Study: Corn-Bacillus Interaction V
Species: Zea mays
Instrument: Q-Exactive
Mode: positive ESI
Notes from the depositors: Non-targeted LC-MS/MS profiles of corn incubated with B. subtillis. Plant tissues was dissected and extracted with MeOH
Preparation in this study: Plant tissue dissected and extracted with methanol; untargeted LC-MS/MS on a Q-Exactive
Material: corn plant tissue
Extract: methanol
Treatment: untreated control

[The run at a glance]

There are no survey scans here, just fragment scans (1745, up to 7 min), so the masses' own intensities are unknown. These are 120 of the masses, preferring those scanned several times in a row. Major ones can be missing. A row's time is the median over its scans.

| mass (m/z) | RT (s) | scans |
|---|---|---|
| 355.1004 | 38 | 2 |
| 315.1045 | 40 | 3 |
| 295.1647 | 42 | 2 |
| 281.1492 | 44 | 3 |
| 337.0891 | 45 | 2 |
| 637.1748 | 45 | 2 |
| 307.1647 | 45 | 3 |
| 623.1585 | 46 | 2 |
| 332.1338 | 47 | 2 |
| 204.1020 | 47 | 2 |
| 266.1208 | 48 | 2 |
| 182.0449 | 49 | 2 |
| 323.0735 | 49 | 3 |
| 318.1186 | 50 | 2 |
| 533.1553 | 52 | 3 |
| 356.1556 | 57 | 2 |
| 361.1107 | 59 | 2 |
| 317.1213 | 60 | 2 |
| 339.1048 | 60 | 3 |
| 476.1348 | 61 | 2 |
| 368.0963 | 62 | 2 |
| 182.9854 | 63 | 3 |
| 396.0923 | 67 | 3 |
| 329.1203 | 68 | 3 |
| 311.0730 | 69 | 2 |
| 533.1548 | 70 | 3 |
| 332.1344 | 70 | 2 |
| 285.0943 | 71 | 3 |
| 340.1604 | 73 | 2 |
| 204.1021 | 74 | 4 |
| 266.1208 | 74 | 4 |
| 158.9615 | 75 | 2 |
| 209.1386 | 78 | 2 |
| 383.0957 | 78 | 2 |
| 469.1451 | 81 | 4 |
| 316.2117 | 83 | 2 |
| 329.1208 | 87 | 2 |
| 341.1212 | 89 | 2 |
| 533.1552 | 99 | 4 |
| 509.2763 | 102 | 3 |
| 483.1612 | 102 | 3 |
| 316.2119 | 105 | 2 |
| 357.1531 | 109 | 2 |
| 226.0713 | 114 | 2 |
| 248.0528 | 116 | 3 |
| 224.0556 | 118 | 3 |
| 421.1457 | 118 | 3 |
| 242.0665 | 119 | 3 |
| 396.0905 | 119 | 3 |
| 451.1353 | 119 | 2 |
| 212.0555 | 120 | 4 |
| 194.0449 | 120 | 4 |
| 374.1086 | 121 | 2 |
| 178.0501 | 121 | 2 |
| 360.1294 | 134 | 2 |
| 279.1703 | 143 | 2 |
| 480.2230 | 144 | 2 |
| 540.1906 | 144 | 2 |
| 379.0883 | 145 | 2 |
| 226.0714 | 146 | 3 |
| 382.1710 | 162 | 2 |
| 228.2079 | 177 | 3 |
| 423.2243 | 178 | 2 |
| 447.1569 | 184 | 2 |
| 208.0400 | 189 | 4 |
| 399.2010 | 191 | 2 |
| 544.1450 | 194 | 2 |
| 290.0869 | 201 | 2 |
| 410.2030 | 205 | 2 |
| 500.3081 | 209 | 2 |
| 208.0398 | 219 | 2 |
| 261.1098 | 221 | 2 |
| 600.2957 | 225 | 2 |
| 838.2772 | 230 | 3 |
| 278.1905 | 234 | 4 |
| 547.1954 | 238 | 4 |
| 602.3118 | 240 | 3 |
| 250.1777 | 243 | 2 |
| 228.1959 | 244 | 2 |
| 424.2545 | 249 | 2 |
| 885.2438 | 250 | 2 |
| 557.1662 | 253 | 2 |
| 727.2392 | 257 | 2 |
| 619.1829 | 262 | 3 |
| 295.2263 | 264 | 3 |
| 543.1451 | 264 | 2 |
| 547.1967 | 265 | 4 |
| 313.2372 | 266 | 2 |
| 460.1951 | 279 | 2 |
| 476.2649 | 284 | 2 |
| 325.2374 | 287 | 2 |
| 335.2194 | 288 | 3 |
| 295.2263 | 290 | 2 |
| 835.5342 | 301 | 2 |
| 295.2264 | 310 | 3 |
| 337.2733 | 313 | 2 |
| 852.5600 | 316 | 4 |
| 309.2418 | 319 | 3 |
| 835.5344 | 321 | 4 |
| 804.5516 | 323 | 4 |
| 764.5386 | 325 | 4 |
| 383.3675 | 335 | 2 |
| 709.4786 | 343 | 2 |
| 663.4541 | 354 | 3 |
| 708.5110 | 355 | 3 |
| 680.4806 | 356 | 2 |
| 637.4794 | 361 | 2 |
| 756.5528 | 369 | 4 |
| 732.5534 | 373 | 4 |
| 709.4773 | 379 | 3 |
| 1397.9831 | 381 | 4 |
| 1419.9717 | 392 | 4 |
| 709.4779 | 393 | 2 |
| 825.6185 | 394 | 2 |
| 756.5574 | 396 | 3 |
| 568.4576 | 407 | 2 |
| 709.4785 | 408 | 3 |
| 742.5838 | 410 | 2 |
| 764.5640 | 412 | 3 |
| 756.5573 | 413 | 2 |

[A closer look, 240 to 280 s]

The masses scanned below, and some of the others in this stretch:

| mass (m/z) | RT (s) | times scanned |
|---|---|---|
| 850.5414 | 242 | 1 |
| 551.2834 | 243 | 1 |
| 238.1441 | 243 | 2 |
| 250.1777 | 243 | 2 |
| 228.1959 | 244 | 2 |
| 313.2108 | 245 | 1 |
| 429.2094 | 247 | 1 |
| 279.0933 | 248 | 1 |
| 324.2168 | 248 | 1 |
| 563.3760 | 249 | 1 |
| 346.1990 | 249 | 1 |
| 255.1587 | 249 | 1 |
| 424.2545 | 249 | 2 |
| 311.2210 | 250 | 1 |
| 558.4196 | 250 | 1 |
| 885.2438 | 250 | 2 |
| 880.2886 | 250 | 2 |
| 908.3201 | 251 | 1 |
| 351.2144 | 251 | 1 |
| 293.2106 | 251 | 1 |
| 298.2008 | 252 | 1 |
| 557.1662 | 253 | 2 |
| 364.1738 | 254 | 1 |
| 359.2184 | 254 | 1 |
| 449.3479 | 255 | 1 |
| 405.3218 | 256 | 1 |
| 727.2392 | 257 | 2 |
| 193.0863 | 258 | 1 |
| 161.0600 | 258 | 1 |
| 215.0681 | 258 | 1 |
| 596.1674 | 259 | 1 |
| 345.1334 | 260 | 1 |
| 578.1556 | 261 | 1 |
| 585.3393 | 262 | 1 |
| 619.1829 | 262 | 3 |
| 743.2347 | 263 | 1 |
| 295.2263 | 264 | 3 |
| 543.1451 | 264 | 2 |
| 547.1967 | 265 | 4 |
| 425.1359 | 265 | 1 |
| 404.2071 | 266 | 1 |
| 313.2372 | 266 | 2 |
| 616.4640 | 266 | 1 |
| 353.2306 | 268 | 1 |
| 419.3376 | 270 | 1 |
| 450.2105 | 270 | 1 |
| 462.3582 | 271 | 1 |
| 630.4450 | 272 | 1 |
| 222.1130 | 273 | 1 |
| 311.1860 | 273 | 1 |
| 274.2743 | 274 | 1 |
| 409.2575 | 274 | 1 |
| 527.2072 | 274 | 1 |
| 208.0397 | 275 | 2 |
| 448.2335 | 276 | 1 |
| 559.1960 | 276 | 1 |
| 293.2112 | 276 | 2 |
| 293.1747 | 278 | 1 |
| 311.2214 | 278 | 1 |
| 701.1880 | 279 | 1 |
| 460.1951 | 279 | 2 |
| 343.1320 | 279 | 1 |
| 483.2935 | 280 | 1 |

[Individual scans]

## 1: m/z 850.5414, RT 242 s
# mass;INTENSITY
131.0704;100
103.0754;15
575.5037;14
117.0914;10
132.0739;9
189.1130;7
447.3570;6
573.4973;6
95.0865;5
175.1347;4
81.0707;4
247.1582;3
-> By mass alone: 131.0704 C6H11O3+, 117.0914 C6H13O2+, 103.0754 C5H11O2+. No formula scored well. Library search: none.

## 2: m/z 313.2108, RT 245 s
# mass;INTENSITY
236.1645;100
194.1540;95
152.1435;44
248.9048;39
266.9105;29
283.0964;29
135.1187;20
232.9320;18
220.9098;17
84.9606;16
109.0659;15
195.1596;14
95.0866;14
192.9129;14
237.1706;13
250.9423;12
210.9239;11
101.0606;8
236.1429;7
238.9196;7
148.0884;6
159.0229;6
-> By mass alone: 152.1435 C10H18N+. No formula scored well. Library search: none.

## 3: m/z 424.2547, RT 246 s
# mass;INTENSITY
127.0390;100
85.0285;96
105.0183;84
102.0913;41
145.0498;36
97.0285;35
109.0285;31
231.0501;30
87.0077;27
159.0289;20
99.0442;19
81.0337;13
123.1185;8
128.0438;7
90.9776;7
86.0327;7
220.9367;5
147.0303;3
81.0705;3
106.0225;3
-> Composition C19H38NO9+; not identified further. Estimated probability 0.99. Class: Fatty Acyls.
Fragment ions: 81.0337: C5H5O+; 85.0285: C4H5O2+; 87.0077: C3H3O3+; 97.0285: C5H5O2+; 99.0442: C5H7O2+; 105.0183: C3H5O4+; 109.0285: C6H5O2+; 127.0390: C6H7O3+; 145.0498: C6H9O4+; 159.0289: C6H7O5+; 231.0501: C9H11O7+

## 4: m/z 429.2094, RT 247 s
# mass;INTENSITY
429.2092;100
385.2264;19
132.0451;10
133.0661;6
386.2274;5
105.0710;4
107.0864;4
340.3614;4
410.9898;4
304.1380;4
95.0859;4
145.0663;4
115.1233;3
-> Composition C19H34NaO9+; not identified further. This ion alone may not settle the call.

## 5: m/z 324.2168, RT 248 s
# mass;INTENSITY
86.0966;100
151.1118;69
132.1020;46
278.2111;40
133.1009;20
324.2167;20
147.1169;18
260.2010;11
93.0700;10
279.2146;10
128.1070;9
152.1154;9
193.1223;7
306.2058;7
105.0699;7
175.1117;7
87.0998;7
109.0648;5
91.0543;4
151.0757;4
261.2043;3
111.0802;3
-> C18H29NO4, seen as [M+H]+. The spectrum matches JA-L-Ile, C(C)(CC)C(NC(=O)CC1CCC(=O)C1CC=CCC)C(=O)O (MSI level 2). No standard was run, so an isomer is possible.
Fragment ions: 86.0966: C5H12N+; 91.0543: C7H7+; 93.0700: C7H9+; 105.0699: C8H9+; 109.0648: C7H9O+; 128.1070: C7H14NO+; 132.1020: C6H14NO2+; 133.1009: C10H13+; 147.1169: C11H15+; 151.0757: C9H11O2+; 151.1118: C10H15O+; 175.1117: C12H15O+; 193.1223: C12H17O2+; 260.2010: C17H26NO+ (loss of CH2O2 + H2O); 278.2111: C17H28NO2+ (loss of CH2O2); 306.2058: C18H28NO3+ (loss of H2O); 324.2167: C18H30NO4+ (precursor)

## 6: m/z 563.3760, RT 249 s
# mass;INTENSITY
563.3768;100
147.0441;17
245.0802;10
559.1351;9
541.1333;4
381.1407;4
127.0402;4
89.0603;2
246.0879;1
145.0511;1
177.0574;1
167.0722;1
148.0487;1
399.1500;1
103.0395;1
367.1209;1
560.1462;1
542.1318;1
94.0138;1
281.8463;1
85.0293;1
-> Ion formula probably C27H56NaO10+. This ion alone may not settle the call.

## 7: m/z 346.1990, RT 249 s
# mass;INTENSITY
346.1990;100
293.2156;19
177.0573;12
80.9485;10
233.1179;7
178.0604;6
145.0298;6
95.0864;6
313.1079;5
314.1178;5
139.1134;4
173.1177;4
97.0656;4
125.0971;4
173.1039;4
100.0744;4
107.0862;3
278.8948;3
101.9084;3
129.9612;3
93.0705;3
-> Elutes with scan 5, and together they fit one molecule, C18H29NO4, as [M+H]+ there and [M+Na]+ here. That would make the ion C18H29NNaO4+.

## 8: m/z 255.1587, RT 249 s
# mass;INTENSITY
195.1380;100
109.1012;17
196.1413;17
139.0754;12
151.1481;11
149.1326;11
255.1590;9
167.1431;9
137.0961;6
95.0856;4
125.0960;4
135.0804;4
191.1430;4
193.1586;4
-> Likely formula C14H22O4 ([M+H]+, ion C14H23O4+). Estimated probability 0.90.
Fragment ions: 95.0856: C7H11+; 109.1012: C8H13+; 125.0960: C8H13O+; 137.0961: C9H13O+; 139.0754: C8H11O2+; 149.1326: C11H17+; 151.1481: C11H19+; 167.1431: C11H19O+ (loss of C3H4O3); 195.1380: C12H19O2+ (loss of C2H4O2); 255.1590: C14H23O4+ (precursor)

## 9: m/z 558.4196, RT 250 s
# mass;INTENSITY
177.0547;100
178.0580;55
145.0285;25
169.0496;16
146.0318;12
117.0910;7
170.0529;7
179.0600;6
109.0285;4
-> Tentatively PPG (9), CC(O)COC(C)COC(C)COC(C)COC(C)COC(C)COC(C)COC(C)COC(C)CO (C27H56O10, [M+NH4]+). Estimated probability 0.53.
Fragment ions: 109.0285: C6H5O2+; 117.0910: C6H13O2+; 145.0285: C9H5O2+; 169.0496: C8H9O4+; 177.0547: C10H9O3+
Chance of each structure for C27H56O10 [M+NH4]+: PPG (9), CC(O)COC(C)COC(C)COC(C)COC(C)COC(C)COC(C)COC(C)COC(C)CO (53%); other (47%)

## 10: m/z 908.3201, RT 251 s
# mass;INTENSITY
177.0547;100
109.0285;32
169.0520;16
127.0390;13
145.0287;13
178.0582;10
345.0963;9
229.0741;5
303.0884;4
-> Likely formula C42H50O21 ([M+NH4]+, ion C42H54NO21+). Estimated probability 0.91. Class: Carboxylic acids and derivatives.
Fragment ions: 109.0285: C6H5O2+; 127.0390: C6H7O3+; 145.0287: C9H5O2+; 169.0520: C11H7NO+•; 177.0547: C10H9O3+; 345.0963: C18H17O7+

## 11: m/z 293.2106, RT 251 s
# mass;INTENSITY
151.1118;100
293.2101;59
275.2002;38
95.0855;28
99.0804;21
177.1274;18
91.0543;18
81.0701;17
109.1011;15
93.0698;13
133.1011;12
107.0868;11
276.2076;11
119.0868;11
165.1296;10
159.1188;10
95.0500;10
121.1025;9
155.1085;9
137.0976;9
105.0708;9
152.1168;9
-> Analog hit: FA 18:3;O | [M+H-H2O]+ | delta +15.9949 | +O. That gives C18H29O3+. Treat the relationship as a lead only.
Fragment ions: 81.0701: C6H9+; 91.0543: C7H7+; 93.0698: C7H9+; 95.0500: C6H7O+; 95.0855: C7H11+; 99.0804: C6H11O+; 105.0708: C8H9+; 109.1011: C8H13+; 133.1011: C10H13+; 151.1118: C10H15O+; 177.1274: C12H17O+; 275.2002: C18H27O2+ (loss of H2O); 293.2101: C18H29O3+ (precursor)

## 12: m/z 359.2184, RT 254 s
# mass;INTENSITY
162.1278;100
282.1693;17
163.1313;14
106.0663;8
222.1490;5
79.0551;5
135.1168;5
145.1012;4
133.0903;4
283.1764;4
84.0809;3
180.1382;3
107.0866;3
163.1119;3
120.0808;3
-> Ion formula probably C20H32NaO4+. This ion alone may not settle the call. Much of the strong signal is not assigned to this ion.

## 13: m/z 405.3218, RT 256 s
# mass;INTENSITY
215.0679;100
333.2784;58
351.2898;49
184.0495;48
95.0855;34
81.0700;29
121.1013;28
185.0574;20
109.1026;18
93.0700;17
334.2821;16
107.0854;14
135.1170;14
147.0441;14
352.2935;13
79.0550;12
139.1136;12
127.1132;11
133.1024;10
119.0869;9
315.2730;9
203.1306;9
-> Composition C22H45O6+; not identified further. A better scan would help confirm this.

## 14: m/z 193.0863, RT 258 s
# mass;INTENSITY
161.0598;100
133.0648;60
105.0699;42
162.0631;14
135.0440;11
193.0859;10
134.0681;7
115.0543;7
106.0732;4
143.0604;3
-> Composition C11H13O3+; not identified further. Estimated probability 1.00. Class: Phenols.
Fragment ions: 105.0699: C8H9+ (loss of C3H4O3); 115.0543: C9H7+ (loss of C2H6O3); 133.0648: C9H9O+ (loss of C2H4O2); 135.0440: C8H7O2+ (loss of C3H6O); 161.0598: C10H9O2+ (loss of CH4O); 193.0859: C11H13O3+ (precursor)

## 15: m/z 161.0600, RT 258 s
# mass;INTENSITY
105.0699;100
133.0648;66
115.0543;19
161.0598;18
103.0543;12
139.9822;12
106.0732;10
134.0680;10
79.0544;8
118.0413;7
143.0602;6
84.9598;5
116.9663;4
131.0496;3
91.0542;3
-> Composition C10H9O2+; not identified further. Estimated probability 1.00.
Fragment ions: 79.0544: C6H7+ (loss of C4H2O2); 103.0543: C8H7+ (loss of C2H2O2); 105.0699: C8H9+ (loss of C2O2); 115.0543: C9H7+ (loss of CH2O2); 133.0648: C9H9O+ (loss of CO); 161.0598: C10H9O2+ (precursor)

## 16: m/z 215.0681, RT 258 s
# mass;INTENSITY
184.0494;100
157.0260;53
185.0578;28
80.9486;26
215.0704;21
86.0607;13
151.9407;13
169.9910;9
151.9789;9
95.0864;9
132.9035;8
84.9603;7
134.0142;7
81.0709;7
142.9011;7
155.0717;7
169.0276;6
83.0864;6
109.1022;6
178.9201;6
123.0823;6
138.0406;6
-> Composition C11H12NaO3+; not identified further. This ion alone may not settle the call. Estimated probability 0.98.
Fragment ions: 81.0709: C6H9+; 95.0864: C7H11+; 157.0260: C8H6NaO2+ (loss of C3H6O); 184.0494: C10H9NaO2+•; 185.0578: C10H10NaO2+ (loss of CH2O); 215.0704: C11H12NaO3+ (precursor)

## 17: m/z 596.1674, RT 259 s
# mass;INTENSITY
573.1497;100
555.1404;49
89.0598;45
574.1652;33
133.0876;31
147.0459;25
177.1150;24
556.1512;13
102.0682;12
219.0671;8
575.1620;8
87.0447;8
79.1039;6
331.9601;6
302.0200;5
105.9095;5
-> By mass alone: 89.0598 C4H9O2+, 87.0447 C4H7O2+. Possible markers: 89.0598 (polyethylene glycol unit). No formula scored well. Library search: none.

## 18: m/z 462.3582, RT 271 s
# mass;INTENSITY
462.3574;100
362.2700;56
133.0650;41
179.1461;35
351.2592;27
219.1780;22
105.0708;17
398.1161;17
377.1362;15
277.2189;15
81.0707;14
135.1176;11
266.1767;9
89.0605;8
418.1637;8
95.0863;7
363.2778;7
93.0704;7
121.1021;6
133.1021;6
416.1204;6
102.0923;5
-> Ion formula probably C28H48NO4+. Estimated probability 0.82.
Fragment ions: 81.0707: C6H9+; 93.0704: C7H9+; 95.0863: C7H11+; 102.0923: C5H12NO+; 105.0708: C8H9+; 121.1021: C9H13+; 133.0650: C9H9O+; 133.1021: C10H13+; 135.1176: C10H15+; 362.2700: C22H36NO3+; 363.2778: C22H37NO3+•; 462.3574: C28H48NO4+ (precursor)

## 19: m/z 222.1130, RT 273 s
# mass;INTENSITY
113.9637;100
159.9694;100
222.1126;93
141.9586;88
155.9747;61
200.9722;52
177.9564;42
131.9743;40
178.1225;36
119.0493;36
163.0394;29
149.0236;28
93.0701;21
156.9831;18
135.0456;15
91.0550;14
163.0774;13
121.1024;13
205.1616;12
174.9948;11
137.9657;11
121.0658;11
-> Ion formula probably C12H16NO3+. A better scan would help confirm this. Much of the strong signal is not assigned to this ion.

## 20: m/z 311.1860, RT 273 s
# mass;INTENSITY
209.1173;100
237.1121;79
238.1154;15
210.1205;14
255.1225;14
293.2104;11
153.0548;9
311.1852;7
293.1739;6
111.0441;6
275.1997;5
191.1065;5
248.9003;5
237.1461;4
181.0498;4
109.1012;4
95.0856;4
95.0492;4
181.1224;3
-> Likely formula C17H26O5 ([M+H]+, ion C17H27O5+). Estimated probability 0.88.
Fragment ions: 111.0441: C6H7O2+; 153.0548: C8H9O3+; 181.0498: C9H9O4+; 191.1065: C12H15O2+; 209.1173: C12H17O3+; 237.1121: C13H17O4+ (loss of C4H10O); 255.1225: C13H19O5+ (loss of C4H8); 293.1739: C17H25O4+ (loss of H2O); 311.1852: C17H27O5+ (precursor)

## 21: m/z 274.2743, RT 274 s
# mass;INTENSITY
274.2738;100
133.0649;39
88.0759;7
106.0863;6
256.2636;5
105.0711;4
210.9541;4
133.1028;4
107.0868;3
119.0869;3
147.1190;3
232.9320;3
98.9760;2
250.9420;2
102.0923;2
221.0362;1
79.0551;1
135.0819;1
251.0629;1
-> Composition C16H36NO2+; not identified further.

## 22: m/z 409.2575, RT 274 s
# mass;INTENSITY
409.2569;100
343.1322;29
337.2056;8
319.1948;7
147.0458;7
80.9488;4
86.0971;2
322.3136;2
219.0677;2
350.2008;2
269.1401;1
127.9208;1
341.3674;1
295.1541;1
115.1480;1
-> Ion formula probably C23H37O6+. A better scan would help confirm this.

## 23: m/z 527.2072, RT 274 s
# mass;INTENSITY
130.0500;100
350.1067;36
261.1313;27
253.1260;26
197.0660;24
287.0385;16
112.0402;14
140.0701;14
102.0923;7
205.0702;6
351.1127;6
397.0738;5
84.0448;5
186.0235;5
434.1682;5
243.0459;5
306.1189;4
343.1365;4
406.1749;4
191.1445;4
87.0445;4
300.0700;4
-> By mass alone: 130.0500 C5H8NO3+, 84.0448 C4H6NO+. No formula scored well. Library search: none.

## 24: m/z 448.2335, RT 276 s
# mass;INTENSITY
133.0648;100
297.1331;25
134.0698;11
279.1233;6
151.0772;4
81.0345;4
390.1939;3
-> Likely formula C24H30O7 ([M+NH4]+, ion C24H34NO7+). A better scan would help confirm this. Estimated probability 0.91.
Fragment ions: 133.0648: C9H9O+; 279.1233: C15H19O5+; 297.1331: C15H21O6+

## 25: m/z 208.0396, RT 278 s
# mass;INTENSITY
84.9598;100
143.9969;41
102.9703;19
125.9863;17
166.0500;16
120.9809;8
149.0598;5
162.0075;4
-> Reads as calcium adduct ion (CaC7H10N3O2+). Estimated probability 0.80.

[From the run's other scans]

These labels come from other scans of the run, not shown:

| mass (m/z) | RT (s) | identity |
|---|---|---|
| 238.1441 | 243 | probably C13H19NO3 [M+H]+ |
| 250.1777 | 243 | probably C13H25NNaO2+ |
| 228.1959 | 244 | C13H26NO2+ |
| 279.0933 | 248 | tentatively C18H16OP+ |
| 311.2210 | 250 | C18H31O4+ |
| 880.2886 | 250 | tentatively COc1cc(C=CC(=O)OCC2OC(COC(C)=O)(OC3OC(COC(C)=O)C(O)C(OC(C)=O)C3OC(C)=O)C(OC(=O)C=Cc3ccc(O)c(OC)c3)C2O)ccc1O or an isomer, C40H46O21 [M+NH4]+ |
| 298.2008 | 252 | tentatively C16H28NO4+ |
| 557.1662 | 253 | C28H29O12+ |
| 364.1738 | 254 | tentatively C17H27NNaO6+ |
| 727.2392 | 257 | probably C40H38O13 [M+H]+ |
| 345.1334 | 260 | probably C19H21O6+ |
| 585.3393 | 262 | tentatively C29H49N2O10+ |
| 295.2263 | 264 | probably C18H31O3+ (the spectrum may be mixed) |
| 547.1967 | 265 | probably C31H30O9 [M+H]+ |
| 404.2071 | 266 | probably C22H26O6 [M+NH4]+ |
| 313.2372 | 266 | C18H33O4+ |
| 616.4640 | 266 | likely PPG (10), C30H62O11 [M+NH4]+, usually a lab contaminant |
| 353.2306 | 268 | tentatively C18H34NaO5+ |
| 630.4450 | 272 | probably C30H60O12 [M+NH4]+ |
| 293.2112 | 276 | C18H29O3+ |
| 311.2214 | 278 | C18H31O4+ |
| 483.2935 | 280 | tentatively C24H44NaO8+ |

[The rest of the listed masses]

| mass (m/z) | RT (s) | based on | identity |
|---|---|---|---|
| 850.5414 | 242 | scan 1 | unassigned |
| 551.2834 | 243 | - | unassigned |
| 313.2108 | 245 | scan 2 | unassigned |
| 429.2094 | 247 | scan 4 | probably C19H34NaO9+ |
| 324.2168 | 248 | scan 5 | putatively JA-L-Ile or an isomer, C18H29NO4 [M+H]+ |
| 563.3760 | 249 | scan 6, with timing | probably [M+Na]+ of the molecule that gives 558.4196 (tentatively PPG (9)), usually a lab contaminant |
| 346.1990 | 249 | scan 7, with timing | probably [M+Na]+ of the molecule that gives 324.2168 (putatively JA-L-Ile or an isomer) |
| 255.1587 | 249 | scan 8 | probably C14H22O4 [M+H]+ |
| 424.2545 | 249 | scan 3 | C19H38NO9+ |
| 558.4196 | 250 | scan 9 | tentatively PPG (9), C27H56O10 [M+NH4]+, usually a lab contaminant |
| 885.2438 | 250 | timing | probably [M+Na]+ of the molecule that gives 880.2886 (C40H46O21) |
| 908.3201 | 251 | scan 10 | probably C42H50O21 [M+NH4]+ |
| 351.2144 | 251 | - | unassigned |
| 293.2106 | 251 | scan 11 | C18H29O3+ |
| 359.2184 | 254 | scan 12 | tentatively C20H32NaO4+ (the spectrum may be mixed) |
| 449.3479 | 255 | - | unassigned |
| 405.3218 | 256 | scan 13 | probably C22H45O6+ |
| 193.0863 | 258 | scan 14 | C11H13O3+ |
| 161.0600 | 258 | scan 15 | C10H9O2+ |
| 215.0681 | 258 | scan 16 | probably C11H12NaO3+ |
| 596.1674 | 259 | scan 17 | unassigned |
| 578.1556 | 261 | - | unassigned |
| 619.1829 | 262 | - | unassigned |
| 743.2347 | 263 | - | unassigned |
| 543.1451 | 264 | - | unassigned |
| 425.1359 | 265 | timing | probably [M+K]+ of the molecule that gives 404.2071 (C22H26O6) |
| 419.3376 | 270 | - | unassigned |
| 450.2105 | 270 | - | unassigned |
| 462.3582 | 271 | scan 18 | tentatively C28H48NO4+ |
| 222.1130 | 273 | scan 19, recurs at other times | tentatively C12H16NO3+ (the spectrum may be mixed) (perhaps background, or a peak's tail) |
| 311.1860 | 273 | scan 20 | probably C17H26O5 [M+H]+ |
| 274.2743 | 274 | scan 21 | probably C16H36NO2+ |
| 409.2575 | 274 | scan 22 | tentatively C23H37O6+ |
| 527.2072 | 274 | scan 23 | unassigned |
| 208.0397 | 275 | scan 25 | probably a calcium adduct ion |
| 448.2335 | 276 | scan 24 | probably C24H30O7 [M+NH4]+ |
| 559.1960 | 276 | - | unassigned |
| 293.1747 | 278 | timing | probably [M+H-H2O]+ of the molecule that gives 311.1860 (C17H26O5) |
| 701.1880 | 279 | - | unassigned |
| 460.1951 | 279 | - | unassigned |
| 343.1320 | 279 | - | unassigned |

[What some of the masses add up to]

- At 248 s, 2 masses probably come from one molecule, putatively JA-L-Ile or an isomer (C18H29NO4): 324.2168 [M+H]+ and 346.1990 [M+Na]+.
- At 250 s, 2 masses probably come from one molecule, tentatively PPG (9) (C27H56O10), usually a lab contaminant: 558.4196 [M+NH4]+ and 563.3760 [M+Na]+.
- At 250 s, 2 masses probably come from one molecule, tentatively COc1cc(C=CC(=O)OCC2OC(COC(C)=O)(OC3OC(COC(C)=O)C(O)C(OC(C)=O)C3OC(C)=O)C(OC(=O)C=Cc3ccc(O)c(OC)c3)C2O)ccc1O or an isomer (C40H46O21): 880.2886 [M+NH4]+ and 885.2438 [M+Na]+.
- At 266 s, 2 masses probably come from one molecule, C22H26O6: 404.2071 [M+NH4]+ and 425.1359 [M+K]+.
- At 273 s, 2 masses probably come from one molecule, C17H26O5: 311.1860 [M+H]+ and 293.1747 [M+H-H2O]+.